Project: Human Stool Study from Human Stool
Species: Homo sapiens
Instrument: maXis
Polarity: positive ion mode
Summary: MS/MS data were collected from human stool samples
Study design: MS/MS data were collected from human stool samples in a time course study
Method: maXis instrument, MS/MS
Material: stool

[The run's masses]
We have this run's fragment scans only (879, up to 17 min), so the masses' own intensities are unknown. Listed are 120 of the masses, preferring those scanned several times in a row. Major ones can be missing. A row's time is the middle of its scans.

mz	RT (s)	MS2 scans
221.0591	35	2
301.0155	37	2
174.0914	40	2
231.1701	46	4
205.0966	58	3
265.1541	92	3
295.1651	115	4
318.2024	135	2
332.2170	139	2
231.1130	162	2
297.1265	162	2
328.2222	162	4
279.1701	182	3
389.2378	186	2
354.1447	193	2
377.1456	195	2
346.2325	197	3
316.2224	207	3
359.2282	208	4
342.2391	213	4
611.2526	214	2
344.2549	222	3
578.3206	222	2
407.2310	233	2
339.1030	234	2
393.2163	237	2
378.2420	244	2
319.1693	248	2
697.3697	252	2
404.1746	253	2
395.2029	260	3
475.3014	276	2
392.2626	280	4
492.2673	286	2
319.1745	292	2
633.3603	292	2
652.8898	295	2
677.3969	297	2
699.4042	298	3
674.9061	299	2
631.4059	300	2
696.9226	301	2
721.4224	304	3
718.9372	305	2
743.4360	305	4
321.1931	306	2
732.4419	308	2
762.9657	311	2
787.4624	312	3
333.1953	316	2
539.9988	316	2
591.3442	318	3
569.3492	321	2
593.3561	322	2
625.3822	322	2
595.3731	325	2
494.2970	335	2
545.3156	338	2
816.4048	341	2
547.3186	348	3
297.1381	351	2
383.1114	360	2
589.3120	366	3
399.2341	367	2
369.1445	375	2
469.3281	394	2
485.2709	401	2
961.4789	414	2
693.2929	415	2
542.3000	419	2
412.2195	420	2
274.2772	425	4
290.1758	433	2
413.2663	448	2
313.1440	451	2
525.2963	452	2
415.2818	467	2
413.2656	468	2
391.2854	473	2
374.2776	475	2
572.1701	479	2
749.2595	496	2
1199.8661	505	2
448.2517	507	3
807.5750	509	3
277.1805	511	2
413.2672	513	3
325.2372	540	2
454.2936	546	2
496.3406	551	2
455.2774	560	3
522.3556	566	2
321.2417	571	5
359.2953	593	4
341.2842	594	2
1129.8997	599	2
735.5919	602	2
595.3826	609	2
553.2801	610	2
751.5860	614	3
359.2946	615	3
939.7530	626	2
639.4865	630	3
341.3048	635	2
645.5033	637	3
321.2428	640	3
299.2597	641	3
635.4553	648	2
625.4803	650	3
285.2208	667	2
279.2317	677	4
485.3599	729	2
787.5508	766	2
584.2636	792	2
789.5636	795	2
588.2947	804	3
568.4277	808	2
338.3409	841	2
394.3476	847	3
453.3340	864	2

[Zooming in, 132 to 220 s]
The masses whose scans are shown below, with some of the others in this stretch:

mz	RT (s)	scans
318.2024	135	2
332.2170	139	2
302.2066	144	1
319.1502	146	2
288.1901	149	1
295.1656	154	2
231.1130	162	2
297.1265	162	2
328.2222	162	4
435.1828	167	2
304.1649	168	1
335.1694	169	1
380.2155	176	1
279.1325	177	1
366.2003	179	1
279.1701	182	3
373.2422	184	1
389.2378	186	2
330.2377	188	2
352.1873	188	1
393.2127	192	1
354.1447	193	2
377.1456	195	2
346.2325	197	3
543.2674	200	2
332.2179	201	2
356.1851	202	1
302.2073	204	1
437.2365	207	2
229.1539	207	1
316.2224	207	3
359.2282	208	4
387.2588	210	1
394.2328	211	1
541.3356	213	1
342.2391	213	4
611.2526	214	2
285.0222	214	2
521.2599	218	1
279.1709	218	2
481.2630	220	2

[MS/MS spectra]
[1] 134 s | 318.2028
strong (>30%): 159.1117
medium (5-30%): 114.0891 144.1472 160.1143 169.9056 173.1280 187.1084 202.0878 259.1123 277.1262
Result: C14H28N3O5+; most likely C14H27N3O5 as [M+H]+. No structure assigned.

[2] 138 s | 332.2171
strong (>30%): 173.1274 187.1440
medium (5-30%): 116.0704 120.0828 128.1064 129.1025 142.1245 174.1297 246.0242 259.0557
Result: Best ion formula, uncertain: C15H30N3O5+. This scan alone may not settle the call.

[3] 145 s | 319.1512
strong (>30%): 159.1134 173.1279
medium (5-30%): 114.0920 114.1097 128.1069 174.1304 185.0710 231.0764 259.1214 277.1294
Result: Best ion formula, uncertain: C14H19N6O3+. This scan alone may not settle the call. Estimated probability 0.70.
Peak assignments: 277.1294 C13H17N4O3+ (loss of CH2N2); 259.1214 C13H15N4O2+ (loss of CH4N2O); 231.0764 C12H11N2O3+ (loss of C2H8N4); 185.0710 C11H9N2O+; 159.1134 C7H15N2O2+; 128.1069 C7H14NO+; 114.0920 C6H12NO+

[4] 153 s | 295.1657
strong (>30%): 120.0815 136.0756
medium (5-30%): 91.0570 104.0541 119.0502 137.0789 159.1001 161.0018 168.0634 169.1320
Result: Tentatively H-Tyr-Leu-OH, CC(C)CC(NC(=O)C(N)Cc1ccc(O)cc1)C(=O)O or a related isomer (C15H22N2O4, [M+H]+). Estimated probability 0.61. Class: Carboxylic acids and derivatives.
Peak assignments: 136.0756 C8H10NO+; 120.0815 C8H10N+; 119.0502 C8H7O+

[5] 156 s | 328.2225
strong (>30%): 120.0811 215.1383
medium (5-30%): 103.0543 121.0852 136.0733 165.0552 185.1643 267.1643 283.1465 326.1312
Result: Candidate ion formulas, none certain: C16H30N3O4+ 0.69. The first would be C16H29N3O4 as [M+H]+. Assuming C16H30N3O4+: fragments: 215.1383 C10H19N2O3+, 185.1643 C10H21N2O+, 165.0552 C9H9O3+, 120.0811 C8H10N+, 103.0543 C8H7+.

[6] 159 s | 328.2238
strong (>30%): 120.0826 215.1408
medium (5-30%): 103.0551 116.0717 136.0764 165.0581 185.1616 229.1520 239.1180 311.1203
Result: By mass alone: 116.0717 C5H10NO2+, 103.0551 C8H7+.

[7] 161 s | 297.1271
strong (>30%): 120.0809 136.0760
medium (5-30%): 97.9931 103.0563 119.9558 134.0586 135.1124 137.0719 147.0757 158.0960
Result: Best ion formula, uncertain: C14H21N2O3S+. Estimated probability 0.57.
Peak assignments: 158.0960 C11H12N+; 147.0757 C5H11N2O3+; 137.0719 C7H9N2O+; 136.0760 C8H10NO+; 135.1124 C5H15N2O2+; 120.0809 C8H10N+; 97.9931 C3H2N2S+•

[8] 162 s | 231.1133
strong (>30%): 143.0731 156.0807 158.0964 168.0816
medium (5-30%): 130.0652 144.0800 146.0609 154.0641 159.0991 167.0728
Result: Formula C13H14N2O2, ion [M+H]+. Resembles Tetrahydroharman-3-carboxylic acid (CC1NC(C(=O)O)Cc2c1[nH]c1ccccc21) but not peak for peak; possibly an isomer. Class: Harmala alkaloids.
Peak assignments: 168.0816 C12H10N+ (loss of CH5NO2); 167.0728 C12H9N+•; 158.0964 C11H12N+ (loss of C2H3NO2); 156.0807 C11H10N+ (loss of C2H5NO2); 146.0609 C9H8NO+ (loss of C4H7NO); 144.0800 C10H10N+ (loss of C3H5NO2); 143.0731 C10H9N+•; 130.0652 C9H8N+

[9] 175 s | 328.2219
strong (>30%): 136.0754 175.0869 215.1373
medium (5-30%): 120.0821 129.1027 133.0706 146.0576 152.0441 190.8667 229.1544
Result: Best ion formula, uncertain: C16H30N3O4+. The call may need more than this one scan.

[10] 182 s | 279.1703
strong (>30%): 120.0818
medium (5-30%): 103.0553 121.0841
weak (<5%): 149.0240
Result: Tentatively 2-[[(2S)-2-amino-3-phenylpropanoyl]amino]hexanoic acid, CCCCC(NC(=O)C(N)Cc1ccccc1)C(=O)O or a related isomer (C15H22N2O3, [M+H]+). Estimated probability 0.52. Class: Carboxylic acids and derivatives.
Peak assignments: 120.0818 C8H10N+; 103.0553 C8H7+

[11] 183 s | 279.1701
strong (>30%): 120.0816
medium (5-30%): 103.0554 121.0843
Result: Tentatively 2-[[(2S)-2-amino-3-phenylpropanoyl]amino]hexanoic acid, CCCCC(NC(=O)C(N)Cc1ccccc1)C(=O)O or a related isomer (C15H22N2O3, [M+H]+). Estimated probability 0.52. Class: Carboxylic acids and derivatives.
Peak assignments: 120.0816 C8H10N+; 103.0554 C8H7+

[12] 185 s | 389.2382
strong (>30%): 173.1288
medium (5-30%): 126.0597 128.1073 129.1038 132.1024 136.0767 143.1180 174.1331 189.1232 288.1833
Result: Best ion formula, uncertain: C17H33N4O6+. The call may need more than this one scan. Estimated probability 0.54.
Peak assignments: 288.1833 C14H26NO5+; 189.1232 C8H17N2O3+; 173.1288 C8H17N2O2+; 143.1180 C7H15N2O+; 136.0767 C8H10NO+; 132.1024 C6H14NO2+; 129.1038 C6H13N2O+; 128.1073 C7H14NO+

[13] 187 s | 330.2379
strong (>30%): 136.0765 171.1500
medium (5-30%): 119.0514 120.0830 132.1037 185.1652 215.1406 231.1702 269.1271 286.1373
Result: Best ion formula, uncertain: C16H32N3O4+. This scan alone may not settle the call. Some main peaks are unassigned, so the spectrum may be mixed.

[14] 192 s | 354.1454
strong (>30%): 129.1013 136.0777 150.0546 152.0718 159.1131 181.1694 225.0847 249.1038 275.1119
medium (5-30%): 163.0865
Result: Best ion formula, uncertain: C19H20N3O4+. This scan alone may not settle the call.

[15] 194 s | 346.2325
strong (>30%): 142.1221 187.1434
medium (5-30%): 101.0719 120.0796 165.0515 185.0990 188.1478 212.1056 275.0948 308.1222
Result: C16H32N3O5+; most likely C16H31N3O5 as [M+H]+. No structure assigned. Estimated probability 0.87. Class: Polypeptides. This scan alone may not settle the call.
Ranked candidates for C16H31N3O5 [M+H]+: Thr-Ile-Leu, CCC(C)C(NC(=O)C(N)C(C)O)C(=O)NC(CC(C)C)C(=O)O 0.08; Thr-Ile-Ile, CCC(C)C(NC(=O)C(NC(=O)C(N)C(C)O)C(C)CC)C(=O)O 0.06; Thr-Leu-Ile, CCC(C)C(NC(=O)C(CC(C)C)NC(=O)C(N)C(C)O)C(=O)O 0.04; Thr-Leu-Leu, CC(C)CC(NC(=O)C(CC(C)C)NC(=O)C(N)C(C)O)C(=O)O 0.04; something else 0.78
Peak assignments: 187.1434 C9H19N2O2+; 165.0515 C4H9N2O5+; 142.1221 C8H16NO+; 101.0719 C4H9N2O+

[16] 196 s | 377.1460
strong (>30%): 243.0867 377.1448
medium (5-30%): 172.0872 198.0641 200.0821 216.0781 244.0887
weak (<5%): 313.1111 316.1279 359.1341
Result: Riboflavin, Cc1cc2nc3c(=O)[nH]c(=O)nc-3n(CC(O)C(O)C(O)CO)c2cc1C; C17H20N4O6, [M+H]+. No standard was run. Estimated probability 0.91. Class: Pteridines and derivatives.
Ranked candidates for C17H20N4O6 [M+H]+: Riboflavin, Cc1cc2nc3c(=O)[nH]c(=O)nc-3n(CC(O)C(O)C(O)CO)c2cc1C 0.91; something else 0.09
Peak assignments: 377.1448 C17H21N4O6+ (precursor); 359.1341 C17H19N4O5+ (loss of H2O); 316.1279 C16H18N3O4+ (loss of CH3NO2); 216.0781 C11H10N3O2+; 200.0821 C11H10N3O+; 198.0641 C8H10N2O4+•; 172.0872 C10H10N3+

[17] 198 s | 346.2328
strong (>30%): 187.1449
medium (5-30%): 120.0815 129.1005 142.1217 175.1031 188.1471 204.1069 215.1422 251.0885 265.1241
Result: C16H32N3O5+; most likely C16H31N3O5 as [M+H]+. No structure assigned. Estimated probability 0.89. Class: Polypeptides. This scan alone may not settle the call.
Ranked candidates for C16H31N3O5 [M+H]+: Thr-Ile-Leu, CCC(C)C(NC(=O)C(N)C(C)O)C(=O)NC(CC(C)C)C(=O)O 0.08; Thr-Ile-Ile, CCC(C)C(NC(=O)C(NC(=O)C(N)C(C)O)C(C)CC)C(=O)O 0.06; Thr-Leu-Ile, CCC(C)C(NC(=O)C(CC(C)C)NC(=O)C(N)C(C)O)C(=O)O 0.04; Thr-Leu-Leu, CC(C)CC(NC(=O)C(CC(C)C)NC(=O)C(N)C(C)O)C(=O)O 0.04; something else 0.78
Peak assignments: 187.1449 C9H19N2O2+; 120.0815 C8H10N+

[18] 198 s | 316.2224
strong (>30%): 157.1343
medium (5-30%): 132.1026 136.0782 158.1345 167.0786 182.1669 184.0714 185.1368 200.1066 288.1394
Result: Best ion formula, uncertain: C15H30N3O4+. This scan alone may not settle the call. Estimated probability 0.87.
Ranked candidates for C15H29N3O4 [M+H]+: Leu-Ala-Leu, CC(C)CC(N)C(=O)NC(C)C(=O)NC(CC(C)C)C(=O)O 0.16; Ala-Leu-Leu, CC(C)CC(NC(=O)C(CC(C)C)NC(=O)C(C)N)C(=O)O 0.10; Ala-Leu-Ile, CCC(C)C(NC(=O)C(CC(C)C)NC(=O)C(C)N)C(=O)O 0.09; Ala-Ile-Ile, CCC(C)C(NC(=O)C(NC(=O)C(C)N)C(C)CC)C(=O)O 0.06; Ala-Ile-Leu, CCC(C)C(NC(=O)C(C)N)C(=O)NC(CC(C)C)C(=O)O 0.05; something else 0.54
Peak assignments: 157.1343 C8H17N2O+; 132.1026 C6H14NO2+

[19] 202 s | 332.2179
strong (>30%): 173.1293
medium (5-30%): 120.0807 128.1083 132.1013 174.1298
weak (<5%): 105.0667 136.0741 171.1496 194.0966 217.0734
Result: C15H30N3O5+; most likely C15H29N3O5 as [M+H]+. No structure assigned. Estimated probability 0.77.
Ranked candidates for C15H29N3O5 [M+H]+: Ser-Ile-Ile, CCC(C)C(NC(=O)C(NC(=O)C(N)CO)C(C)CC)C(=O)O 0.16; Ser-Leu-Leu, CC(C)CC(NC(=O)C(CC(C)C)NC(=O)C(N)CO)C(=O)O 0.11; Ser-Ile-Leu, CCC(C)C(NC(=O)C(N)CO)C(=O)NC(CC(C)C)C(=O)O 0.08; Thr-Val-Leu, CC(C)CC(NC(=O)C(NC(=O)C(N)C(C)O)C(C)C)C(=O)O 0.08; Thr-Val-Ile, CCC(C)C(NC(=O)C(NC(=O)C(N)C(C)O)C(C)C)C(=O)O 0.08; something else 0.49
Peak assignments: 173.1293 C8H17N2O2+; 171.1496 C9H19N2O+; 132.1013 C6H14NO2+; 128.1083 C7H14NO+; 120.0807 C8H10N+; 105.0667 C3H9N2O2+

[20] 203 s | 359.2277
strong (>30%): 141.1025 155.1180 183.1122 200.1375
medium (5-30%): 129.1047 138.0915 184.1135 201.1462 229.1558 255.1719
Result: Best ion formula, uncertain: C16H31N4O5+. This scan alone may not settle the call. Estimated probability 0.89.
Peak assignments: 255.1719 C13H23N2O3+; 229.1558 C11H21N2O3+; 183.1122 C9H15N2O2+; 155.1180 C8H15N2O+; 141.1025 C7H13N2O+; 138.0915 C8H12NO+

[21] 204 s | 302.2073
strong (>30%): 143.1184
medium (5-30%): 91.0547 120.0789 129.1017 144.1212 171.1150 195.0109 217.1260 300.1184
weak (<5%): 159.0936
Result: By mass alone: 91.0547 C7H7+. Candidate ion formulas, none certain: C14H28N3O4+ 0.12.

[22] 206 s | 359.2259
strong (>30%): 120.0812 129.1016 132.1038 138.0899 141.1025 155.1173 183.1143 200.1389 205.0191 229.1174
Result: By mass alone: 120.0812 C8H10N+. Often a marker: 120.0812 (phenylalanine immonium); isomers are possible.

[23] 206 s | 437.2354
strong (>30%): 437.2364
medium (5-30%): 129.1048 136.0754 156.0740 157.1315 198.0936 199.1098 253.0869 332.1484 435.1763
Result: The ion is C18H38NaO10+. This ion alone may not settle the call.

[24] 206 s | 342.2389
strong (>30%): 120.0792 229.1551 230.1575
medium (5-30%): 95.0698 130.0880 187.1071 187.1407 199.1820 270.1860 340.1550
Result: Best ion formula, uncertain: C17H32N3O4+. This scan alone may not settle the call.

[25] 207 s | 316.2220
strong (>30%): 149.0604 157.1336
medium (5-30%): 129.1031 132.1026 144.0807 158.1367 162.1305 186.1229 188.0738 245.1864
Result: C15H30N3O4+; most likely C15H29N3O4 as [M+H]+. No structure assigned. Estimated probability 0.75.
Ranked candidates for C15H29N3O4 [M+H]+: Ala-Leu-Leu, CC(C)CC(NC(=O)C(CC(C)C)NC(=O)C(C)N)C(=O)O 0.20; Ala-Leu-Ile, CCC(C)C(NC(=O)C(CC(C)C)NC(=O)C(C)N)C(=O)O 0.11; Ala-Ile-Ile, CCC(C)C(NC(=O)C(NC(=O)C(C)N)C(C)CC)C(=O)O 0.11; Ala-Ile-Leu, CCC(C)C(NC(=O)C(C)N)C(=O)NC(CC(C)C)C(=O)O 0.07; something else 0.51
Peak assignments: 245.1864 C12H25N2O3+ (loss of C3H5NO); 186.1229 C8H16N3O2+; 157.1336 C8H17N2O+; 149.0604 C9H9O2+; 144.0807 C10H10N+; 132.1026 C6H14NO2+; 129.1031 C6H13N2O+

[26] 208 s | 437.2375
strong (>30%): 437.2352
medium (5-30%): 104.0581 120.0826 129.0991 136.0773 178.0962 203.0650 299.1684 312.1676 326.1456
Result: By mass alone: 136.0773 C8H10NO+. Often a marker: 136.0773 (tyrosine immonium); isomers are possible.

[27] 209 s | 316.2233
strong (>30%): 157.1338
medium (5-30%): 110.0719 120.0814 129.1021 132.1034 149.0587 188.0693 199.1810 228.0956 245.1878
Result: C15H30N3O4+; most likely C15H29N3O4 as [M+H]+. No structure assigned. Estimated probability 0.75.
Ranked candidates for C15H29N3O4 [M+H]+: Leu-Ala-Leu, CC(C)CC(N)C(=O)NC(C)C(=O)NC(CC(C)C)C(=O)O 0.20; Ala-Leu-Leu, CC(C)CC(NC(=O)C(CC(C)C)NC(=O)C(C)N)C(=O)O 0.12; Ala-Leu-Ile, CCC(C)C(NC(=O)C(CC(C)C)NC(=O)C(C)N)C(=O)O 0.11; Ala-Ile-Ile, CCC(C)C(NC(=O)C(NC(=O)C(C)N)C(C)CC)C(=O)O 0.08; Ala-Ile-Leu, CCC(C)C(NC(=O)C(C)N)C(=O)NC(CC(C)C)C(=O)O 0.06; something else 0.43
Peak assignments: 245.1878 C12H25N2O3+ (loss of C3H5NO); 199.1810 C11H23N2O+; 157.1338 C8H17N2O+; 149.0587 C7H7N3O+•; 132.1034 C6H14NO2+; 129.1021 C6H13N2O+; 120.0814 C8H10N+; 110.0719 C5H8N3+

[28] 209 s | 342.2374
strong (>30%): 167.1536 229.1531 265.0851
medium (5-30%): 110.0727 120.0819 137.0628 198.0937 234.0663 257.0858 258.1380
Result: Best ion formula, uncertain: C17H32N3O4+. This scan alone may not settle the call. Some main peaks are unassigned, so the spectrum may be mixed.

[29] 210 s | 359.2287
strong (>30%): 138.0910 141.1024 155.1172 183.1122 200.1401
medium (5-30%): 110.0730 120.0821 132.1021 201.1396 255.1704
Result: Best ion formula, uncertain: C16H31N4O5+. Estimated probability 0.53.
Ranked candidates for C16H30N4O5 [M+H]+: Asn-Leu-Leu, CC(C)CC(NC(=O)C(CC(C)C)NC(=O)C(N)CC(N)=O)C(=O)O 0.09; Leu-Asn-Ile, CCC(C)C(NC(=O)C(CC(N)=O)NC(=O)C(N)CC(C)C)C(=O)O 0.05; Ile-Asn-Leu, CCC(C)C(N)C(=O)NC(CC(N)=O)C(=O)NC(CC(C)C)C(=O)O 0.04; something else 0.82
Peak assignments: 255.1704 C13H23N2O3+; 201.1396 C13H17N2+; 200.1401 C9H18N3O2+; 183.1122 C9H15N2O2+; 155.1172 C8H15N2O+; 141.1024 C7H13N2O+; 138.0910 C8H12NO+; 132.1021 C6H14NO2+; 120.0821 C8H10N+

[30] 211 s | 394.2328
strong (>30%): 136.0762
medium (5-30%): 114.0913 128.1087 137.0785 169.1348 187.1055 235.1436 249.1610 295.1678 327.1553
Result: C20H32N3O5+; most likely C20H31N3O5 as [M+H]+. No structure assigned. Estimated probability 0.97.
Ranked candidates for C20H31N3O5 [M+H]+: Tyr-Leu-Val, CC(C)CC(NC(=O)C(N)Cc1ccc(O)cc1)C(=O)NC(C(=O)O)C(C)C 0.06; Tyr-Val-Leu, CC(C)CC(NC(=O)C(NC(=O)C(N)Cc1ccc(O)cc1)C(C)C)C(=O)O 0.06; Val-Tyr-Leu, CC(C)CC(NC(=O)C(Cc1ccc(O)cc1)NC(=O)C(N)C(C)C)C(=O)O 0.05; Val-Tyr-Ile, CCC(C)C(NC(=O)C(Cc1ccc(O)cc1)NC(=O)C(N)C(C)C)C(=O)O 0.04; Leu-Tyr-Val, CC(C)CC(N)C(=O)NC(Cc1ccc(O)cc1)C(=O)NC(C(=O)O)C(C)C 0.04; something else 0.75
Peak assignments: 295.1678 C15H23N2O4+ (loss of C5H9NO); 249.1610 C14H21N2O2+; 235.1436 C13H19N2O2+; 169.1348 C9H17N2O+; 136.0762 C8H10NO+; 114.0913 C6H12NO+

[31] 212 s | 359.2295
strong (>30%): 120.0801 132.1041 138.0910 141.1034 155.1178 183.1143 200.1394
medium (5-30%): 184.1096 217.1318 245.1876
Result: Tentatively Asn-Ile-Leu, CCC(C)C(NC(=O)C(N)CC(N)=O)C(=O)NC(CC(C)C)C(=O)O or a related isomer (C16H30N4O5, [M+H]+). This scan alone may not settle the call. Estimated probability 0.51.
Peak assignments: 245.1876 C12H25N2O3+; 200.1394 C9H18N3O2+; 183.1143 C9H15N2O2+; 155.1178 C8H15N2O+; 141.1034 C7H13N2O+; 138.0910 C8H12NO+; 120.0801 C8H10N+

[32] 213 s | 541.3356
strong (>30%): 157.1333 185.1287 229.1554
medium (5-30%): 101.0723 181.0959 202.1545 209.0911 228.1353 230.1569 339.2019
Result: By mass alone: 101.0723 C4H9N2O+.

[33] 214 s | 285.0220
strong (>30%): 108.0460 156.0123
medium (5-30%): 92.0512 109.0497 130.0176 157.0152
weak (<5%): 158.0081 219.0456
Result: Likely Sulfachloropyridazine, Nc1ccc(S(=O)(=O)Nc2ccc(Cl)nn2)cc1 (C10H9ClN4O2S, [M+H]+).

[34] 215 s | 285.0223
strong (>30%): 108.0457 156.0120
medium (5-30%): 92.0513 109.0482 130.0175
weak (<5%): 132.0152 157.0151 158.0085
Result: Likely Sulfachloropyridazine, Nc1ccc(S(=O)(=O)Nc2ccc(Cl)nn2)cc1 (C10H9ClN4O2S, [M+H]+). Estimated probability 0.89. Class: Benzene and substituted derivatives.
Ranked candidates for C10H9ClN4O2S [M+H]+: Sulfachloropyridazine, Nc1ccc(S(=O)(=O)Nc2ccc(Cl)nn2)cc1 0.89; Sulfaclozine, Nc1ccc(S(=O)(=O)Nc2cncc(Cl)n2)cc1 0.04; something else 0.07
Peak assignments: 156.0120 C6H6NO2S+ (*S(=O)(=O)c1ccc(N)cc1); 130.0175 C4H5ClN3+ (*Nc1ccc(Cl)nn1); 108.0457 C6H6NO+

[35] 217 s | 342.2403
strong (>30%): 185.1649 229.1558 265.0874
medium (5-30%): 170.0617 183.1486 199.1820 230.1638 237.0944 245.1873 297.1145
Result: C17H32N3O4+; most likely C17H31N3O4 as [M+H]+. No structure assigned. Estimated probability 0.70.
Ranked candidates for C17H31N3O4 [M+H]+: diprotin A, CCC(C)C(N)C(=O)N1CCCC1C(=O)NC(C(=O)O)C(C)CC 0.22; Leu-Pro-Ile, CCC(C)C(NC(=O)C1CCCN1C(=O)C(N)CC(C)C)C(=O)O 0.04; Leu-Pro-Leu, CC(C)CC(N)C(=O)N1CCCC1C(=O)NC(CC(C)C)C(=O)O 0.04; something else 0.70
Peak assignments: 245.1873 C12H25N2O3+ (loss of C5H7NO); 229.1558 C11H21N2O3+; 199.1820 C11H23N2O+; 185.1649 C10H21N2O+; 183.1486 C10H19N2O+; 170.0617 C11H8NO+

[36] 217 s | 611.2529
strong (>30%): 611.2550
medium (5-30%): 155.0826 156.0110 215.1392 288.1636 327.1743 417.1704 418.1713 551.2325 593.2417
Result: Precursor loses H2O to 593.2417, C2H4O2 to 551.2325.

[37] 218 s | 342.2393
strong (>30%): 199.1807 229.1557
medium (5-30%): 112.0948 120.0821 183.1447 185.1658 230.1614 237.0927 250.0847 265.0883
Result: C17H32N3O4+; most likely C17H31N3O4 as [M+H]+. No structure assigned.

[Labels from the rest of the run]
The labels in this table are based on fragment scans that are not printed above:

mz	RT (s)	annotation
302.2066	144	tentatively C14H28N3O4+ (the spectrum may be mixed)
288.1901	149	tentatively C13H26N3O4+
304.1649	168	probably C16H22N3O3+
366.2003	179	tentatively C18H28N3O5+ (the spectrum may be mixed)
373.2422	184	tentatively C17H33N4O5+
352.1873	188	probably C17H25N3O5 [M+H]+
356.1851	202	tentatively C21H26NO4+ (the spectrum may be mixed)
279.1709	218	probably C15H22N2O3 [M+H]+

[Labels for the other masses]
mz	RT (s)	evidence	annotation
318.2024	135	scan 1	probably C14H27N3O5 [M+H]+
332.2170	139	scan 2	tentatively C15H30N3O5+
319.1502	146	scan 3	tentatively C14H19N6O3+
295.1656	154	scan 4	tentatively H-Tyr-Leu-OH or an isomer, C15H22N2O4 [M+H]+
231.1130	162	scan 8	tentatively Tetrahydroharman-3-carboxylic acid or an isomer, C13H14N2O2 [M+H]+
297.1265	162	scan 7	tentatively C14H21N2O3S+
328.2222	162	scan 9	tentatively C16H30N3O4+
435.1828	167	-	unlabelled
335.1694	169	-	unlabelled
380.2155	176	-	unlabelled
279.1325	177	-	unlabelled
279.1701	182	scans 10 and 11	tentatively 2-[[(2S)-2-amino-3-phenylpropanoyl]amino]hexanoic acid or an isomer, C15H22N2O3 [M+H]+
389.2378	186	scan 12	tentatively C17H33N4O6+
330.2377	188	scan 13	tentatively C16H32N3O4+ (the spectrum may be mixed)
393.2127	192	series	likely a PEG-type polymer or detergent, one of a series with steps of C2H4O
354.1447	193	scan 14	tentatively C19H20N3O4+
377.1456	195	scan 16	Riboflavin, C17H20N4O6 [M+H]+
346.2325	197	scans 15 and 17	probably C16H31N3O5 [M+H]+
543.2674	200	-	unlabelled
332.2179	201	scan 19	probably C15H29N3O5 [M+H]+
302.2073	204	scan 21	unlabelled
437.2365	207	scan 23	probably C18H38NaO10+, in a PEG-type series, so probably a contaminant
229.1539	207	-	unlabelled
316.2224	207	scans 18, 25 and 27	probably C15H29N3O4 [M+H]+
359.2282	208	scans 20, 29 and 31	tentatively Asn-Ile-Leu or an isomer, C16H30N4O5 [M+H]+
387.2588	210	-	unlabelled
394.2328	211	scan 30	probably C20H31N3O5 [M+H]+
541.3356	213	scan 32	unlabelled
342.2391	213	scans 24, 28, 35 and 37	probably C17H31N3O4 [M+H]+
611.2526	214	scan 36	unlabelled
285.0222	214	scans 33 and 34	likely Sulfachloropyridazine, C10H9ClN4O2S [M+H]+, often an added standard
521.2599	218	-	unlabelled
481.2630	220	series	likely a PEG-type polymer or detergent, one of a series with steps of C2H4O